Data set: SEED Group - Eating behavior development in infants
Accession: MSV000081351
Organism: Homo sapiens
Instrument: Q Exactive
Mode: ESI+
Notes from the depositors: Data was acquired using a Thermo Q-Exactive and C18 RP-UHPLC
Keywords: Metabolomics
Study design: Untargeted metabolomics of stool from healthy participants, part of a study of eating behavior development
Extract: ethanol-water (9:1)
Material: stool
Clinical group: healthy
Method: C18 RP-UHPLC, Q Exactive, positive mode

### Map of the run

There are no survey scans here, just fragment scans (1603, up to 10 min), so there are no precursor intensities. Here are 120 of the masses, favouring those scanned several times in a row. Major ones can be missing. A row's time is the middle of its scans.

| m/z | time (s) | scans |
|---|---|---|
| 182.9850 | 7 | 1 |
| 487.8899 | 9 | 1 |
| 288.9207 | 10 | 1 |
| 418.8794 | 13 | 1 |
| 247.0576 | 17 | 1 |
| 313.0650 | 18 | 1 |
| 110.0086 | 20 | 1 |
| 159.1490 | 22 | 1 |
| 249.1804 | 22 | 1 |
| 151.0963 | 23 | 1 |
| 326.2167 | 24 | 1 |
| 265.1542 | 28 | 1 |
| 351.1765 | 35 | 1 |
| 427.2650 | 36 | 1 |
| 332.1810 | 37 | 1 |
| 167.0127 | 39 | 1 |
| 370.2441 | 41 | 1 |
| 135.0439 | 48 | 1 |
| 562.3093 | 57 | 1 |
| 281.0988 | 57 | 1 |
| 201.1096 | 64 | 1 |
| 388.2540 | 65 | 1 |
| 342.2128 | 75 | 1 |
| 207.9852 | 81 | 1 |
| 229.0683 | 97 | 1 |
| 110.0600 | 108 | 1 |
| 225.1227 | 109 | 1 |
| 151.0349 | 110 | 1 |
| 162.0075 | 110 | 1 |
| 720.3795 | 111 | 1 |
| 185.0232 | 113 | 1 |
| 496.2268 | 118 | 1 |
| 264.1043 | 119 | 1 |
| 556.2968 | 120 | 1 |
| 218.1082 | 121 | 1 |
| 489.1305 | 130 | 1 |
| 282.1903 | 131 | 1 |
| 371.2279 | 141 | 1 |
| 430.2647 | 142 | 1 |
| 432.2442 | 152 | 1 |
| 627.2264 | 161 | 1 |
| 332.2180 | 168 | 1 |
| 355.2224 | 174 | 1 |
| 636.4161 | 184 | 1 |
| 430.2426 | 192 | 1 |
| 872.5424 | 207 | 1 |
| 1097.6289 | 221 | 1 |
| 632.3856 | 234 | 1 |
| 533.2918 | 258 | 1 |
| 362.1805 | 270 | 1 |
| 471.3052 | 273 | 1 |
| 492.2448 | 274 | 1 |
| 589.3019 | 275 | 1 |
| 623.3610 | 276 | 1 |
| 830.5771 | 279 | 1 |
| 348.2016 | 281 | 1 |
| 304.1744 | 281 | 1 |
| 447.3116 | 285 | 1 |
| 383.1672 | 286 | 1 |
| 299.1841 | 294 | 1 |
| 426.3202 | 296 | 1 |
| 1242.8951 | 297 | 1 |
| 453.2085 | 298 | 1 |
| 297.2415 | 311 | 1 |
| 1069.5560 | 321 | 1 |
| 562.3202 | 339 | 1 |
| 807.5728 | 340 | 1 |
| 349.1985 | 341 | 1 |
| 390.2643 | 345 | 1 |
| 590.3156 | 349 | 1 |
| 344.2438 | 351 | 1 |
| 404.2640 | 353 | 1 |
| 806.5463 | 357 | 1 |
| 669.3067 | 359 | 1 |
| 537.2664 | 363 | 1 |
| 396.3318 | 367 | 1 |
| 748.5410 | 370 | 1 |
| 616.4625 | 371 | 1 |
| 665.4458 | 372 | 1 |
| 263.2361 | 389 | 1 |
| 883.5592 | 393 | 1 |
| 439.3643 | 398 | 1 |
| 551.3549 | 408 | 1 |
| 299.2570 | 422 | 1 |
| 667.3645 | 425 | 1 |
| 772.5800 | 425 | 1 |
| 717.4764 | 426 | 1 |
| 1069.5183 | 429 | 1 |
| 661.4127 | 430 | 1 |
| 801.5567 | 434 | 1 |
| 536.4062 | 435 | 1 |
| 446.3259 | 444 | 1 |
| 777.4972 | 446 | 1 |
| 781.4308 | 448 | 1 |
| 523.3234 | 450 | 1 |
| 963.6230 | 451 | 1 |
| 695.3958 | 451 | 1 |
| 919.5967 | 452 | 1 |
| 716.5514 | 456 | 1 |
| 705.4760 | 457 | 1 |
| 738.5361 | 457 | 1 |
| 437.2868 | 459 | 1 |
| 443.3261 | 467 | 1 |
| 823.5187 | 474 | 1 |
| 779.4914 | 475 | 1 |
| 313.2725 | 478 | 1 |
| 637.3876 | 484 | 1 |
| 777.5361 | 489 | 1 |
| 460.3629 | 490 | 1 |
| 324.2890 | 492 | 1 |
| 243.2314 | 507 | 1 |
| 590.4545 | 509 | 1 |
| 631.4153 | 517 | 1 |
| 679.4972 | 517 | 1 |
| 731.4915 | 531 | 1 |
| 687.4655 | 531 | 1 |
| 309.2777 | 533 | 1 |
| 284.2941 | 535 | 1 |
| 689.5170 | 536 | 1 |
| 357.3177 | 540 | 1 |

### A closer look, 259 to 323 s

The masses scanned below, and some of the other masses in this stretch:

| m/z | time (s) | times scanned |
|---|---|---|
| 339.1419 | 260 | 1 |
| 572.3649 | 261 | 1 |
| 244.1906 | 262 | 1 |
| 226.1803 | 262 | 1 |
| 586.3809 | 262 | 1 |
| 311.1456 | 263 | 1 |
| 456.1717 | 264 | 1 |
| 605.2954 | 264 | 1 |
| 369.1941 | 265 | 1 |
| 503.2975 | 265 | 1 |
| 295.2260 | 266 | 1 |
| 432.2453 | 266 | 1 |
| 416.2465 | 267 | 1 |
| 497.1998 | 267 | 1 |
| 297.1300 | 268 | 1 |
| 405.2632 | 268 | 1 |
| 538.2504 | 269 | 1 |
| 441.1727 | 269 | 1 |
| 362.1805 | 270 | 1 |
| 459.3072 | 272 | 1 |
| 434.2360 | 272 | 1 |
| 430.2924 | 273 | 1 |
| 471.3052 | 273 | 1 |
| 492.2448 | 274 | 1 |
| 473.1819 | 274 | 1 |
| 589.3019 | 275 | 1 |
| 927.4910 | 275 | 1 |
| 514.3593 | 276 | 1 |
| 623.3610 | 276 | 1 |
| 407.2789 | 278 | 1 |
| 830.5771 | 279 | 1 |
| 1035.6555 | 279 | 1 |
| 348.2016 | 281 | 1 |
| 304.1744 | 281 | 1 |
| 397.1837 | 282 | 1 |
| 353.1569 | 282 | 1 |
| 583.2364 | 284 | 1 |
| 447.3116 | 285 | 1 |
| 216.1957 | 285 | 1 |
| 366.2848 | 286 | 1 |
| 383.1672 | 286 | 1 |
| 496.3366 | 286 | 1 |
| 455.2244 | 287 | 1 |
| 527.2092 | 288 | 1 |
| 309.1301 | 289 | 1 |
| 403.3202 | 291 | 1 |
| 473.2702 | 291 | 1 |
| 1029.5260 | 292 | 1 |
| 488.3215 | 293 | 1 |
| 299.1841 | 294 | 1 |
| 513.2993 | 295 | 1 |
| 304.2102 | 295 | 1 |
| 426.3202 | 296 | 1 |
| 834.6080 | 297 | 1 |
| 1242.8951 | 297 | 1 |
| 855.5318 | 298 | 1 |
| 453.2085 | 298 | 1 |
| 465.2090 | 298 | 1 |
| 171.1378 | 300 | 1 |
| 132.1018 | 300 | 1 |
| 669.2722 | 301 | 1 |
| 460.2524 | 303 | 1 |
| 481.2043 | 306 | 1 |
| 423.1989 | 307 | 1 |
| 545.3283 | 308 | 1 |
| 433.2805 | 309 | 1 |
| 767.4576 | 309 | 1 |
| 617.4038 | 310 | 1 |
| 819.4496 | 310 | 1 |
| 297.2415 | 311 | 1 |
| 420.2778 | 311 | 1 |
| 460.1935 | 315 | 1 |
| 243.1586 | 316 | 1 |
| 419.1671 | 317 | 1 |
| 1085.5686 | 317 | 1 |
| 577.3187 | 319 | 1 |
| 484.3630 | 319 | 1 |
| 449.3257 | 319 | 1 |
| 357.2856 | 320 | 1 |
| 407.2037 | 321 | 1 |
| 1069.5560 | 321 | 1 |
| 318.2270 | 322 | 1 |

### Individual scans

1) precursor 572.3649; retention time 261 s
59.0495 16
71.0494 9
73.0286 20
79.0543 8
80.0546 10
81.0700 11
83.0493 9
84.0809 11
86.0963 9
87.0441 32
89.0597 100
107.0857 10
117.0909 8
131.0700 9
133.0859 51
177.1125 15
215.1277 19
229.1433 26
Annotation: [M+NH4]+ of C26H50O12; best candidate, uncertain: O=C(CCCCCCCCC(=O)OCCOCCOCCOCCO)OCCOCCOCCOCCO. This scan alone may not settle the call.
Assigned peaks:
  m/z 59.0495 C3H7O+
  m/z 71.0494 C4H7O+
  m/z 73.0286 C3H5O2+
  m/z 79.0543 C6H7+
  m/z 81.0700 C6H9+
  m/z 83.0493 C5H7O+
  m/z 87.0441 C4H7O2+
  m/z 89.0597 C4H9O2+
  m/z 107.0857 C8H11+
  m/z 117.0909 C6H13O2+
  m/z 131.0700 C6H11O3+
  m/z 177.1125 C8H17O4+
  m/z 215.1277 C11H19O4+
  m/z 229.1433 C12H21O4+
Chance of each structure for C26H50O12 [M+NH4]+:
  O=C(CCCCCCCCC(=O)OCCOCCOCCOCCO)OCCOCCOCCOCCO 0.56
  not listed 0.44

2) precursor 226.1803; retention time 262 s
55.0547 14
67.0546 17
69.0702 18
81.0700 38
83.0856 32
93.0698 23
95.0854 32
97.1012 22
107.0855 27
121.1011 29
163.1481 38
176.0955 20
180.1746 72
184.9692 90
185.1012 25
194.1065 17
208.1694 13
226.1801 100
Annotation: Composition C13H24NO2+; not identified further.
Assigned peaks:
  m/z 55.0547 C4H7+
  m/z 67.0546 C5H7+
  m/z 69.0702 C5H9+
  m/z 81.0700 C6H9+
  m/z 83.0856 C6H11+
  m/z 93.0698 C7H9+
  m/z 95.0854 C7H11+
  m/z 97.1012 C7H13+
  m/z 107.0855 C8H11+
  m/z 121.1011 C9H13+
  m/z 163.1481 C12H19+
  m/z 180.1746 C12H22N+
  m/z 208.1694 C13H22NO+
  m/z 226.1801 C13H24NO2+ precursor

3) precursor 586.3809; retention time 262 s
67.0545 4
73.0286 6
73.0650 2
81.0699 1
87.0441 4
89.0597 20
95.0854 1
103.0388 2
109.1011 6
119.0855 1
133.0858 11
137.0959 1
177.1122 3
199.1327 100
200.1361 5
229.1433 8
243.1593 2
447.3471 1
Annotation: C27H56NO12+; most likely C27H52O12 as [M+NH4]+. No structure assigned.
Assigned peaks:
  m/z 67.0545 C5H7+
  m/z 73.0286 C3H5O2+
  m/z 89.0597 C4H9O2+
  m/z 109.1011 C8H13+
  m/z 199.1327 C11H19O3+
  m/z 229.1433 C12H21O4+

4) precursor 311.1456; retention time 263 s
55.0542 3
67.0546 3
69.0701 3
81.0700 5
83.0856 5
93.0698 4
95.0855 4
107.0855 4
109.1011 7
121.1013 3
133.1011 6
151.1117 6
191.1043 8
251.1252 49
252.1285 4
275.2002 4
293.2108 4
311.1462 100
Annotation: Tentative composition C14H24NaO6+.
Assigned peaks:
  m/z 55.0542 C4H7+
  m/z 67.0546 C5H7+
  m/z 69.0701 C5H9+
  m/z 81.0700 C6H9+
  m/z 83.0856 C6H11+
  m/z 93.0698 C7H9+
  m/z 95.0855 C7H11+
  m/z 107.0855 C8H11+
  m/z 109.1011 C8H13+
  m/z 121.1013 C9H13+
  m/z 151.1117 C10H15O+
  m/z 191.1043 C10H16NaO2+
  m/z 251.1252 C12H20NaO4+
  m/z 311.1462 C14H24NaO6+ precursor

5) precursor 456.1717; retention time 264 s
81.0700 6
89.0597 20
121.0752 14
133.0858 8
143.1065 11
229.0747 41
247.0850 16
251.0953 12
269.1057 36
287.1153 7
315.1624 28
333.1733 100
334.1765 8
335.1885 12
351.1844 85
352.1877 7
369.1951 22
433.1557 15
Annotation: Fragments with one fitting formula: 121.0752 C7H9N2+, 89.0597 C4H9O2+, 81.0700 C6H9+. Often a marker: 89.0597 (polyethylene glycol unit); isomers are possible. Candidate ion formulas, none certain: C20H31N3O5PS+ 0.09.

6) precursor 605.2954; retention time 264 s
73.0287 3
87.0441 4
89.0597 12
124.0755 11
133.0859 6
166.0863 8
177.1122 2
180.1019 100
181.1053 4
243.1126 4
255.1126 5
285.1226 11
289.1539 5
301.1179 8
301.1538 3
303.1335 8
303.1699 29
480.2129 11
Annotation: C33H41N4O7+; most likely C33H40N4O7 as [M+H]+. No structure assigned. Likely class: Tetrapyrroles and derivatives.
Assigned peaks:
  m/z 87.0441 C4H7O2+
  m/z 124.0755 C7H10NO+
  m/z 166.0863 C9H12NO2+
  m/z 180.1019 C10H14NO2+
  m/z 243.1126 C14H15N2O2+
  m/z 255.1126 C15H15N2O2+
  m/z 285.1226 C16H17N2O3+
  m/z 289.1539 C16H21N2O3+
  m/z 301.1179 C16H17N2O4+
  m/z 303.1335 C16H19N2O4+
  m/z 303.1699 C17H23N2O3+
  m/z 480.2129 C26H30N3O6+

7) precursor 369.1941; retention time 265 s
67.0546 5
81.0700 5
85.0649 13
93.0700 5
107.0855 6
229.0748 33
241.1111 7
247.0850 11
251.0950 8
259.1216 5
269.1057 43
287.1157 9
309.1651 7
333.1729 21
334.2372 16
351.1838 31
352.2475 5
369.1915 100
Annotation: Mass differences fit H2O to 351.1838, 2 H2O to 333.1729. Fragments with one fitting formula: 107.0855 C8H11+, 93.0700 C7H9+, 81.0700 C6H9+, 67.0546 C5H7+. Candidate ion formulas, none certain: C17H29N4O3S+ 0.20.

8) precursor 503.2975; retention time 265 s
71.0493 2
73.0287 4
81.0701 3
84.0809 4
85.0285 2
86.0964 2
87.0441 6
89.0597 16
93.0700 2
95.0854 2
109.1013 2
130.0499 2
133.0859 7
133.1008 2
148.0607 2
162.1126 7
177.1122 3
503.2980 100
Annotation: Fragments with one fitting formula: 162.1126 C7H16NO3+, 130.0499 C5H8NO3+, 109.1013 C8H13+, 95.0854 C7H11+, 93.0700 C7H9+, 89.0597 C4H9O2+, 87.0441 C4H7O2+, 86.0964 C5H12N+, 85.0285 C4H5O2+, 84.0809 C5H10N+, 81.0701 C6H9+, 73.0287 C3H5O2+, 71.0493 C4H7O+. Often a marker: 89.0597 (polyethylene glycol unit), 86.0964 (leucine or isoleucine immonium), 84.0809 (lysine or pipecolate immonium); isomers are possible.

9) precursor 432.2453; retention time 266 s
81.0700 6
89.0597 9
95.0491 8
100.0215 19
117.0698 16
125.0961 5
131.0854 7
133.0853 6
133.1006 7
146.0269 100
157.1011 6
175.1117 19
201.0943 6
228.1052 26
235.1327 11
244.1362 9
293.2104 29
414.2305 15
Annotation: Fragments with one fitting formula: 157.1011 C12H13+, 131.0854 C10H11+, 117.0698 C9H9+, 89.0597 C4H9O2+, 81.0700 C6H9+.

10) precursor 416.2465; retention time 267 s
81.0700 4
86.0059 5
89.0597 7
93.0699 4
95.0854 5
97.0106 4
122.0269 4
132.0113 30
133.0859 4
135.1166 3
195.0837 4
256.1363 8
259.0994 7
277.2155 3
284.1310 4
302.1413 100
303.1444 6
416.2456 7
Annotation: Tentative composition C21H38NO5S+. This scan alone may not settle the call.
Assigned peaks:
  m/z 81.0700 C6H9+
  m/z 86.0059 C3H4NS+
  m/z 95.0854 C7H11+
  m/z 122.0269 C3H8NO2S+
  m/z 132.0113 C4H6NO2S+
  m/z 256.1363 C13H22NO2S+
  m/z 259.0994 C12H19O4S+
  m/z 302.1413 C14H24NO4S+
  m/z 416.2456 C21H38NO5S+ precursor

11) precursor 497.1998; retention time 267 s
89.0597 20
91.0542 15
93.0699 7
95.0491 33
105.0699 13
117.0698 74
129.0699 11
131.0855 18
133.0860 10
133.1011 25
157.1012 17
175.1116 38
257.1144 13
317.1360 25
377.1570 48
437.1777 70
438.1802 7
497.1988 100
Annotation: C22H34NaO11+; most likely C22H34O11 as [M+Na]+. No structure assigned.
Assigned peaks:
  m/z 89.0597 C4H9O2+
  m/z 91.0542 C7H7+
  m/z 93.0699 C7H9+
  m/z 95.0491 C6H7O+
  m/z 105.0699 C8H9+
  m/z 117.0698 C9H9+
  m/z 129.0699 C10H9+
  m/z 131.0855 C10H11+
  m/z 157.1012 C12H13+
  m/z 175.1116 C12H15O+
  m/z 257.1144 C14H18NaO3+
  m/z 317.1360 C16H22NaO5+
  m/z 437.1777 C20H30NaO9+
  m/z 497.1988 C22H34NaO11+ precursor

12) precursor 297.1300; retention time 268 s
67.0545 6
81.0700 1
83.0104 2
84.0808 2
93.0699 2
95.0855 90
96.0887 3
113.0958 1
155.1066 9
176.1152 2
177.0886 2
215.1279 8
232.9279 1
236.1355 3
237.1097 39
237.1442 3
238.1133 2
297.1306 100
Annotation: C13H22NaO6+; most likely C13H22O6 as [M+Na]+. No structure assigned.
Assigned peaks:
  m/z 67.0545 C5H7+
  m/z 95.0855 C7H11+
  m/z 155.1066 C9H15O2+
  m/z 215.1279 C11H19O4+
  m/z 237.1097 C11H18NaO4+
  m/z 297.1306 C13H22NaO6+ precursor
Chance of each structure for C13H22O6 [M+Na]+:
  (3,5-diacetyloxy-2,4-dimethylpentyl) acetate, CC(=O)OCC(C)C(OC(C)=O)C(C)COC(C)=O 0.05
  2,2-bis(acetyloxymethyl)pentyl acetate, CCCC(COC(C)=O)(COC(C)=O)COC(C)=O 0.05
  4,7-diacetyloxyheptyl acetate, CC(=O)OCCCC(CCCOC(C)=O)OC(C)=O 0.04
  not listed 0.86

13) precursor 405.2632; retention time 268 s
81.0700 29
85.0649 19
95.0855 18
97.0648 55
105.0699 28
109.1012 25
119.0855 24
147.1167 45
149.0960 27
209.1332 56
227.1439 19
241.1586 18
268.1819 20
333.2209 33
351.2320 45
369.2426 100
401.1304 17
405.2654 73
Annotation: Mass differences fit 2 H2O to 369.2426, 3 H2O to 351.2320. Fragments with one fitting formula: 147.1167 C11H15+, 119.0855 C9H11+, 109.1012 C8H13+, 105.0699 C8H9+, 95.0855 C7H11+, 81.0700 C6H9+.

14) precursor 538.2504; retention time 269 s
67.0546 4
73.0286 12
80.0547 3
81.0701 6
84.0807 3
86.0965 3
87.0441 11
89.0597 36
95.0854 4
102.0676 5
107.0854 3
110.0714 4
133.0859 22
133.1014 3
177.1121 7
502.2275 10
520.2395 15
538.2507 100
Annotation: Mass differences fit H2O to 520.2395. Candidate ion formulas, none certain: C23H40NO13+ 0.81. The first would be C23H39NO13 as [M+H]+. Under C23H40NO13+: fragments: 520.2395 C23H38NO12+, 502.2275 C23H36NO11+, 177.1121 C8H17O4+, 107.0854 C8H11+, 95.0854 C7H11+, 89.0597 C4H9O2+, 87.0441 C4H7O2+, 86.0965 C5H12N+, 84.0807 C5H10N+, 81.0701 C6H9+, 73.0286 C3H5O2+, 67.0546 C5H7+.

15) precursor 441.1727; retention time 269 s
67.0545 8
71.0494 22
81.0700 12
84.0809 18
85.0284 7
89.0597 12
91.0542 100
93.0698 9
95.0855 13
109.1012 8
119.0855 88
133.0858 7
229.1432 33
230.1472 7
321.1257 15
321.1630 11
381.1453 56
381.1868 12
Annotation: Fragments with one fitting formula: 119.0855 C9H11+, 109.1012 C8H13+, 95.0855 C7H11+, 93.0698 C7H9+, 91.0542 C7H7+, 89.0597 C4H9O2+, 85.0284 C4H5O2+, 84.0809 C5H10N+, 81.0700 C6H9+, 71.0494 C4H7O+, 67.0545 C5H7+. Often a marker: 91.0542 (benzyl or tropylium), 84.0809 (lysine or pipecolate immonium); isomers are possible.

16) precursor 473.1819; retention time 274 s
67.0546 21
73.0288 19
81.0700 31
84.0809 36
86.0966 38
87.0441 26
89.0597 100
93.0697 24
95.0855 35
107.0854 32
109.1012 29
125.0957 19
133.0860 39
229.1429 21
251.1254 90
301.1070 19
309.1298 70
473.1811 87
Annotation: Fragments with one fitting formula: 109.1012 C8H13+, 107.0854 C8H11+, 95.0855 C7H11+, 93.0697 C7H9+, 89.0597 C4H9O2+, 87.0441 C4H7O2+, 86.0966 C5H12N+, 84.0809 C5H10N+, 81.0700 C6H9+, 73.0288 C3H5O2+, 67.0546 C5H7+. Often a marker: 89.0597 (polyethylene glycol unit), 86.0966 (leucine or isoleucine immonium), 84.0809 (lysine or pipecolate immonium); isomers are possible.

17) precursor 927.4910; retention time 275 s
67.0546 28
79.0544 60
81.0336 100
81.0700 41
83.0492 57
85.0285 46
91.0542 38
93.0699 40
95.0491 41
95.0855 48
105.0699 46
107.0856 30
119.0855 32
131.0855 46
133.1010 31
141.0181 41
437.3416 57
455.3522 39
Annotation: Tentative composition C47H75O18+.
Assigned peaks:
  m/z 67.0546 C5H7+
  m/z 79.0544 C6H7+
  m/z 81.0336 C5H5O+
  m/z 81.0700 C6H9+
  m/z 83.0492 C5H7O+
  m/z 85.0285 C4H5O2+
  m/z 91.0542 C7H7+
  m/z 93.0699 C7H9+
  m/z 95.0491 C6H7O+
  m/z 95.0855 C7H11+
  m/z 105.0699 C8H9+
  m/z 107.0856 C8H11+
  m/z 119.0855 C9H11+
  m/z 131.0855 C10H11+
  m/z 141.0181 C6H5O4+
  m/z 437.3416 C30H45O2+
  m/z 455.3522 C30H47O3+

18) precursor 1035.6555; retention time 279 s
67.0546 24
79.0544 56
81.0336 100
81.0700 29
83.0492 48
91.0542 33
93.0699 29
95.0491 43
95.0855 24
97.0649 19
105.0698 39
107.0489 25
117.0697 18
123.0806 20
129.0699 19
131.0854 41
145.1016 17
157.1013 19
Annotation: [2M+Na]+ of C28H46N2O6; a weak lead is Asn-UDCA, CC(CCC(=O)NC(CC(N)=O)C(=O)O)C1CCC2C3C(O)CC4CC(O)CCC4(C)C3CCC12C or something close to it. This ion alone may not settle the call.
Assigned peaks:
  m/z 67.0546 C5H7+
  m/z 79.0544 C6H7+
  m/z 81.0336 C5H5O+
  m/z 81.0700 C6H9+
  m/z 83.0492 C5H7O+
  m/z 91.0542 C7H7+
  m/z 93.0699 C7H9+
  m/z 95.0491 C6H7O+
  m/z 95.0855 C7H11+
  m/z 97.0649 C6H9O+
  m/z 105.0698 C8H9+
  m/z 107.0489 C7H7O+
  m/z 117.0697 C9H9+
  m/z 123.0806 C8H11O+
  m/z 129.0699 C10H9+
  m/z 131.0854 C10H11+
  m/z 145.1016 C11H13+
  m/z 157.1013 C12H13+

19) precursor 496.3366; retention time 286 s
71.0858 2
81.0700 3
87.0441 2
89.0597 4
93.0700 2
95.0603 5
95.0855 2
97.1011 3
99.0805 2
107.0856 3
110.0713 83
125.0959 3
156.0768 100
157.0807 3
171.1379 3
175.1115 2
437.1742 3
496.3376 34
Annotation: Candidate ion formulas, none certain: C26H46N3O6+ 0.45.

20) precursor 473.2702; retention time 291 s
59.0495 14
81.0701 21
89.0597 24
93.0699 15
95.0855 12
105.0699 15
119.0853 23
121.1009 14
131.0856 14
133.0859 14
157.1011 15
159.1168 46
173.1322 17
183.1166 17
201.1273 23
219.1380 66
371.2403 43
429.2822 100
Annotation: Tentative composition C22H42NaO9+. This ion alone may not settle the call.
Assigned peaks:
  m/z 59.0495 C3H7O+
  m/z 81.0701 C6H9+
  m/z 89.0597 C4H9O2+
  m/z 93.0699 C7H9+
  m/z 95.0855 C7H11+
  m/z 105.0699 C8H9+
  m/z 119.0853 C9H11+
  m/z 121.1009 C9H13+
  m/z 131.0856 C10H11+
  m/z 157.1011 C12H13+
  m/z 159.1168 C12H15+
  m/z 173.1322 C13H17+
  m/z 183.1166 C14H15+
  m/z 201.1273 C14H17O+
  m/z 219.1380 C14H19O2+
  m/z 371.2403 C18H36NaO6+
  m/z 429.2822 C21H42NaO7+

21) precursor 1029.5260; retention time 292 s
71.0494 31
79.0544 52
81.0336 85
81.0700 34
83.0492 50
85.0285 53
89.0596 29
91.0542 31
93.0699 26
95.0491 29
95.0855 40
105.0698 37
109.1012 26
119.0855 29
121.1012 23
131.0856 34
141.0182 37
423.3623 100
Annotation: Fragments with one fitting formula: 131.0856 C10H11+, 121.1012 C9H13+, 119.0855 C9H11+, 109.1012 C8H13+, 105.0698 C8H9+, 95.0855 C7H11+, 93.0699 C7H9+, 91.0542 C7H7+, 89.0596 C4H9O2+, 85.0285 C4H5O2+, 81.0700 C6H9+, 79.0544 C6H7+, 71.0494 C4H7O+. Often a marker: 91.0542 (benzyl or tropylium), 89.0596 (polyethylene glycol unit); isomers are possible.

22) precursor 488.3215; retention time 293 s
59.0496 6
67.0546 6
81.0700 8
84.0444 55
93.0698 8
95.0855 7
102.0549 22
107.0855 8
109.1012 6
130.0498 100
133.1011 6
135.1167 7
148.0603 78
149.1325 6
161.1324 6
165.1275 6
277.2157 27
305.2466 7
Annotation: Fragments with one fitting formula: 161.1324 C12H17+, 149.1325 C11H17+, 135.1167 C10H15+, 130.0498 C5H8NO3+, 109.1012 C8H13+, 107.0855 C8H11+, 102.0549 C4H8NO2+, 95.0855 C7H11+, 93.0698 C7H9+, 84.0444 C4H6NO+, 81.0700 C6H9+, 67.0546 C5H7+, 59.0496 C3H7O+. Often a marker: 84.0444 (glutamate or glutamine fragment); isomers are possible.

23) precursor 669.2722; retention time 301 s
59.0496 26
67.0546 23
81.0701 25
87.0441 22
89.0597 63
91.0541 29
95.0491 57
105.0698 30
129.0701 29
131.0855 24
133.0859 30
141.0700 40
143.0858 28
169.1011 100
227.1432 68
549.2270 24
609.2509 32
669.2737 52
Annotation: Formula only (level 4): ion C27H45N2O17+; adduct uncertain.
Assigned peaks:
  m/z 59.0496 C3H7O+
  m/z 67.0546 C5H7+
  m/z 81.0701 C6H9+
  m/z 87.0441 C4H7O2+
  m/z 89.0597 C4H9O2+
  m/z 91.0541 C7H7+
  m/z 95.0491 C6H7O+
  m/z 105.0698 C8H9+
  m/z 129.0701 C10H9+
  m/z 131.0855 C10H11+
  m/z 141.0700 C11H9+
  m/z 143.0858 C11H11+
  m/z 169.1011 C13H13+
  m/z 227.1432 C16H19O+
  m/z 549.2270 C23H37N2O13+
  m/z 609.2509 C25H41N2O15+
  m/z 669.2737 C27H45N2O17+ precursor

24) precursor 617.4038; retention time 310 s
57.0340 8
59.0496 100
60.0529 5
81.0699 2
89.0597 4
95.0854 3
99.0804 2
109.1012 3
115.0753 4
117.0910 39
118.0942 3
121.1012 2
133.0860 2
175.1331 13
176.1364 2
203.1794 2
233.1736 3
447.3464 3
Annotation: Fragments with one fitting formula: 59.0496 C3H7O+, 57.0340 C3H5O+. Candidate ion formulas, none certain: C36H57O8+ 0.34.

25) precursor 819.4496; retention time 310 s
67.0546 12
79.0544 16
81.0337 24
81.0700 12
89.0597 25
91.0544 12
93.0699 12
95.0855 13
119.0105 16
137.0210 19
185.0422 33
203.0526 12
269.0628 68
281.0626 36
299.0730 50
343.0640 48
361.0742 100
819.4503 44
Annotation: C42H68NaO14+; most likely C42H68O14 as [M+Na]+. No structure assigned. Likely class: Prenol lipids.
Assigned peaks:
  m/z 67.0546 C5H7+
  m/z 79.0544 C6H7+
  m/z 81.0337 C5H5O+
  m/z 81.0700 C6H9+
  m/z 89.0597 C4H9O2+
  m/z 91.0544 C7H7+
  m/z 93.0699 C7H9+
  m/z 95.0855 C7H11+
  m/z 119.0105 C5H4NaO2+
  m/z 137.0210 C5H6NaO3+
  m/z 185.0422 C6H10NaO5+
  m/z 203.0526 C6H12NaO6+
  m/z 269.0628 C10H14NaO7+
  m/z 281.0626 C11H14NaO7+
  m/z 299.0730 C11H16NaO8+
  m/z 819.4503 C42H68NaO14+ precursor
Chance of each structure for C42H68O14 [M+Na]+:
  Soyasaponin III, CC1(C)CC(O)C2(C)CCC3(C)C(=CCC4C5(C)CCC(OC6OC(C(=O)O)C(O)C(O)C6OC6OC(CO)C(O)C(O)C6O)C(C)(CO)C5CCC43C)C2C1 0.47
  CC1(C)CCC2(CO)C(O)CC3(C)C(=CCC4C5(C)CCC(OC6OC(C(=O)O)C(O)C(O)C6OC6OC(CO)C(O)C(O)C6O)C(C)(C)C5CCC43C)C2C1 0.05
  CC1(C)CCC2(C(=O)O)CCC3(C)C(CCC4C5(C)CCCC(C)(OC6OC(C(=O)O)C(O)C(O)C6OC6OC(CO)C(O)C(O)C6O)C5CCC43C)C2(C)C1 0.04
  not listed 0.44

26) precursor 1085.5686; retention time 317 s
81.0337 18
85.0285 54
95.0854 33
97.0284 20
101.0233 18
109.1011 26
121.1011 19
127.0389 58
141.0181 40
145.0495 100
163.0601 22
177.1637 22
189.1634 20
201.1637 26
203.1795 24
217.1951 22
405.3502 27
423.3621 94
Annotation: Fragments with one fitting formula: 121.1011 C9H13+, 109.1011 C8H13+, 101.0233 C4H5O3+, 95.0854 C7H11+, 85.0285 C4H5O2+, 81.0337 C5H5O+.

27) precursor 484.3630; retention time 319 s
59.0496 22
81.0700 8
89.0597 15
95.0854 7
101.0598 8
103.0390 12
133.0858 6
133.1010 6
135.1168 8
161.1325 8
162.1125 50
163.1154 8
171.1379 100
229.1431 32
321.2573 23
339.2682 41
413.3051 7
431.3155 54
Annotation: Tentative composition C27H50NO6+.
Assigned peaks:
  m/z 59.0496 C3H7O+
  m/z 81.0700 C6H9+
  m/z 95.0854 C7H11+
  m/z 101.0598 C5H9O2+
  m/z 103.0390 C4H7O3+
  m/z 135.1168 C10H15+
  m/z 161.1325 C12H17+
  m/z 162.1125 C7H16NO3+
  m/z 171.1379 C10H19O2+
  m/z 229.1431 C12H21O4+
  m/z 321.2573 C24H33+
  m/z 339.2682 C24H35O+
  m/z 413.3051 C27H41O3+
  m/z 431.3155 C27H43O4+
Chance of each structure for C27H46O6 [M+NH4]+:
  CCC1C(O)C2C(CC(O)C3(C)C(C(C)CC(CO)C(=O)O)CCC23)C2(C)CCC(O)CC12 0.07
  CC(CCC(=O)OCC(O)CO)C1CCC2C3C(O)CC4CC(O)CCC4(C)C3CCC12C (in silico) 0.04
  not listed 0.89

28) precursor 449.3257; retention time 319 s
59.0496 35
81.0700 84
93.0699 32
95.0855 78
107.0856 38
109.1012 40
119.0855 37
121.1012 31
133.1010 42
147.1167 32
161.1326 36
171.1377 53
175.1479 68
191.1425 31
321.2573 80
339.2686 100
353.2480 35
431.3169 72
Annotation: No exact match. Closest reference: a known compound, CCOC(=O)CCC(C)C1CCC2C3CCC4CC(O)CCC4(C)C3CC(O)C12C ([M+H-H2O]+ 403.3207), shifted by +46.0055 (+CH2O2). Ion formula C27H45O5+. The link is tentative.
Assigned peaks:
  m/z 81.0700 C6H9+
  m/z 93.0699 C7H9+
  m/z 95.0855 C7H11+
  m/z 107.0856 C8H11+
  m/z 109.1012 C8H13+
  m/z 119.0855 C9H11+
  m/z 121.1012 C9H13+
  m/z 147.1167 C11H15+
  m/z 161.1326 C12H17+
  m/z 175.1479 C13H19+
  m/z 321.2573 C24H33+
  m/z 339.2686 C24H35O+
  m/z 431.3169 C27H43O4+

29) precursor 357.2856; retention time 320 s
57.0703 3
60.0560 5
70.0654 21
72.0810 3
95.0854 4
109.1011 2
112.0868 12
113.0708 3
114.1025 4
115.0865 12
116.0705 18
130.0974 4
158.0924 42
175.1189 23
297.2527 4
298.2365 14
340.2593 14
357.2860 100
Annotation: Level 2: Arg-C12:0 | C18H36N4O3 | [M+H]+ | CCCCCCCCCCCC(=O)NC(CCCNC(=N)N)C(=O)O Branching and double-bond position are not determined by this spectrum.
Assigned peaks:
  m/z 57.0703 C4H9+
  m/z 70.0654 C4H8N+
  m/z 72.0810 C4H10N+
  m/z 95.0854 C7H11+
  m/z 109.1011 C8H13+
  m/z 112.0868 C5H10N3+
  m/z 113.0708 C5H9N2O+
  m/z 114.1025 C5H12N3+
  m/z 115.0865 C5H11N2O+
  m/z 116.0705 C5H10NO2+
  m/z 130.0974 C5H12N3O+
  m/z 158.0924 C6H12N3O2+
  m/z 175.1189 C6H15N4O2+
  m/z 297.2527 C17H33N2O2+
  m/z 298.2365 C17H32NO3+
  m/z 340.2593 C18H34N3O3+
  m/z 357.2860 C18H37N4O3+ precursor

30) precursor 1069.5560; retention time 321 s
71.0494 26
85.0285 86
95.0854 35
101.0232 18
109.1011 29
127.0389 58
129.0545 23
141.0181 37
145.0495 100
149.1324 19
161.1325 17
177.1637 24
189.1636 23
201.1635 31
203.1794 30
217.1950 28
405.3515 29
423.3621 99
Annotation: [M+H]+ of C54H84O21; probably Soyasaponin bg, CC1=C(O)C(=O)CC(OC2CC(C)(C)CC3C4=CCC5C6(C)CCC(OC7OC(C(=O)O)C(O)C(O)C7OC7OC(CO)C(O)C(O)C7OC7OC(C)C(O)C(O)C7O)C(C)(CO)C6CCC5(C)C4(C)CCC23C)O1 or a near isomer.
Assigned peaks:
  m/z 71.0494 C4H7O+
  m/z 85.0285 C4H5O2+
  m/z 95.0854 C7H11+
  m/z 101.0232 C4H5O3+
  m/z 109.1011 C8H13+
  m/z 127.0389 C6H7O3+
  m/z 129.0545 C6H9O3+
  m/z 141.0181 C6H5O4+
  m/z 145.0495 C6H9O4+
  m/z 149.1324 C11H17+
  m/z 161.1325 C12H17+
  m/z 177.1637 C13H21+
  m/z 189.1636 C14H21+
  m/z 201.1635 C15H21+
  m/z 203.1794 C15H23+
  m/z 217.1950 C16H25+
  m/z 405.3515 C30H45+
  m/z 423.3621 C30H47O+
Chance of each structure:
  Soyasaponin bg, CC1=C(O)C(=O)CC(OC2CC(C)(C)CC3C4=CCC5C6(C)CCC(OC7OC(C(=O)O)C(O)C(O)C7OC7OC(CO)C(O)C(O)C7OC7OC(C)C(O)C(O)C7O)C(C)(CO)C6CCC5(C)C4(C)CCC23C)O1 as [M+H]+ 0.21
  Primulic acid, CC1OC(OC2C(OC3CCC4(C)C(CCC5(C)C4CC=C4C6CC(C)(C)CCC6(CO)C(O)CC45C)C3(C)C)OC(C(=O)O)C(OC3OC(COC4OC(CO)C(O)C(O)C4O)C(O)C(O)C3O)C2O)C(O)C(O)C1O as [M+H-2H2O]+ 0.03
  not listed 0.76

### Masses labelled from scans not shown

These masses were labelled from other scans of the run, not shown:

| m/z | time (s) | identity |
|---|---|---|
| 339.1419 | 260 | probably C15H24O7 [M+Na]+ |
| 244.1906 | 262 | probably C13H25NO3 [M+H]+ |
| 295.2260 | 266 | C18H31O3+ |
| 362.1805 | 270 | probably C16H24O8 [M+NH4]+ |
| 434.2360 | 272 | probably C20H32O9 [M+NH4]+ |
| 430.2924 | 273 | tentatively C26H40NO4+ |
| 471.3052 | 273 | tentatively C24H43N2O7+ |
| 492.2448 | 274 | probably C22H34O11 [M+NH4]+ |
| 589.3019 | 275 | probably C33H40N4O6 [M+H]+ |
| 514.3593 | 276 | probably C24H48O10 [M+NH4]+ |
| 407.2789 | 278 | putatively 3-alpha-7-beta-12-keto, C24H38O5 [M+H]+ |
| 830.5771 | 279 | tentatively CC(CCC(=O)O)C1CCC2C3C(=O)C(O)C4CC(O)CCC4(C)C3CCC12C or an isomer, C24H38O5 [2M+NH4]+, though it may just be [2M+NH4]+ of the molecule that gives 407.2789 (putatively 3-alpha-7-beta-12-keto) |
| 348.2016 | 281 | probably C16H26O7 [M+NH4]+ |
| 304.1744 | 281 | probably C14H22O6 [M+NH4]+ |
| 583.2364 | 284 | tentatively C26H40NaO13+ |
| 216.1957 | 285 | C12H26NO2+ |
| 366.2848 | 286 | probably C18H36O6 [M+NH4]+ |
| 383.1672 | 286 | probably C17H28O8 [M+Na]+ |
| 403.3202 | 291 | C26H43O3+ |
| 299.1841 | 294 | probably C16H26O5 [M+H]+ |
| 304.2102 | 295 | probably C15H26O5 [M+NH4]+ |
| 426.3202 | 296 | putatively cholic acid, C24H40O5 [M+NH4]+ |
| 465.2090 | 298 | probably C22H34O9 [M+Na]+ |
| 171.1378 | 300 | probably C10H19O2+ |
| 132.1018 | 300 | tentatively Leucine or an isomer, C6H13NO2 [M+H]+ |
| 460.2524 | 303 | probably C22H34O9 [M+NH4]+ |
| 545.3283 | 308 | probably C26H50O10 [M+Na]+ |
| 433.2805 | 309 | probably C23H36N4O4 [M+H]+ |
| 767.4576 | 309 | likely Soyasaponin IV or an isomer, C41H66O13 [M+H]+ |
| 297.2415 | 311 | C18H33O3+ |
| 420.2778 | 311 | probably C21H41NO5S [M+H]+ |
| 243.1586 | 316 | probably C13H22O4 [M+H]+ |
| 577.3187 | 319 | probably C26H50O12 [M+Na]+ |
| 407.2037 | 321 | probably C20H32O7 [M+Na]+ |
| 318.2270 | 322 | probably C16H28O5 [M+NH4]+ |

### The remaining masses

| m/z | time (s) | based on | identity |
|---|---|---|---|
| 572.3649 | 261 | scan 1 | tentatively O=C(CCCCCCCCC(=O)OCCOCCOCCOCCO)OCCOCCOCCOCCO, C26H50O12 [M+NH4]+, usually a lab contaminant |
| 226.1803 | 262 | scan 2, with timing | probably [M+H-H2O]+ of the molecule that gives 244.1906 (C13H25NO3) |
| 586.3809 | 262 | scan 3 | probably C27H52O12 [M+NH4]+ |
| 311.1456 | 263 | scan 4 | tentatively C14H24NaO6+ |
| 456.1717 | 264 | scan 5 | not assigned |
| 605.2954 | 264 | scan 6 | probably C33H40N4O7 [M+H]+ |
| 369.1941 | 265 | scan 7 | not assigned |
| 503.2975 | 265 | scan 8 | not assigned |
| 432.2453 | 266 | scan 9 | not assigned |
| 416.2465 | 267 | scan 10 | tentatively C21H38NO5S+ |
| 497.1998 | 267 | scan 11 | probably C22H34O11 [M+Na]+ |
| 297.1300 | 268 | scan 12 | probably C13H22O6 [M+Na]+ |
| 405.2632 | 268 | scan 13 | not assigned |
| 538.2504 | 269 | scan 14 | not assigned |
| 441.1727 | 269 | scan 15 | not assigned |
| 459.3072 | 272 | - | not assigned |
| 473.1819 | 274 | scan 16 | not assigned |
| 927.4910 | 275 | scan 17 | tentatively C47H75O18+ |
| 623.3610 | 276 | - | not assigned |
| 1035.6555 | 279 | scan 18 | tentatively Asn-UDCA or an isomer, C28H46N2O6 [2M+Na]+ |
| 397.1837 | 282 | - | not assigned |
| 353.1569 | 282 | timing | probably [M+Na]+ of the molecule that gives 348.2016 (C16H26O7) |
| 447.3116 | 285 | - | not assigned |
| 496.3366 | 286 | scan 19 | not assigned |
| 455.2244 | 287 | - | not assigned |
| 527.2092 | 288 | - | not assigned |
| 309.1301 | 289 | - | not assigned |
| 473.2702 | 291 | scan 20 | tentatively C22H42NaO9+ |
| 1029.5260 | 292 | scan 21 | not assigned |
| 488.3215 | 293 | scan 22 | not assigned |
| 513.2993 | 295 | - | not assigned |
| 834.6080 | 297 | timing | probably [2M+NH4]+ of the molecule that gives 426.3202 (putatively cholic acid) |
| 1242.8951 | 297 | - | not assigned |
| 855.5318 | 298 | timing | probably [2M+K]+ of the molecule that gives 426.3202 (putatively cholic acid) |
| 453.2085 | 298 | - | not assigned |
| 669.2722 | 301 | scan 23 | C27H45N2O17+ |
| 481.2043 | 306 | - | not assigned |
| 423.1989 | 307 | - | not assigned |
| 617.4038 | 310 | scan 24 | not assigned |
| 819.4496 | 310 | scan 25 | probably C42H68O14 [M+Na]+ |
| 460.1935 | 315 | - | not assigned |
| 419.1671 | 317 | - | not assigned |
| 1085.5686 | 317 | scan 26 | not assigned |
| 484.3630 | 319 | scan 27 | tentatively C27H50NO6+ |
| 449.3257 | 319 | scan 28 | C27H45O5+ |
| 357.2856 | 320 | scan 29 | putatively Arg-C12:0 or an isomer, C18H36N4O3 [M+H]+ |
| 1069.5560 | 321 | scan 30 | likely Soyasaponin bg or an isomer, C54H84O21 [M+H]+ |

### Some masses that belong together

- At 262 s, 2 masses probably come from one molecule, C13H25NO3: 244.1906 [M+H]+ and 226.1803 [M+H-H2O]+.
- At 281 s, 2 masses probably come from one molecule, C16H26O7: 348.2016 [M+NH4]+ and 353.1569 [M+Na]+.
- At 296 s, 3 masses probably come from one molecule, putatively cholic acid (C24H40O5): 426.3202 [M+NH4]+, 834.6080 [2M+NH4]+ and 855.5318 [2M+K]+.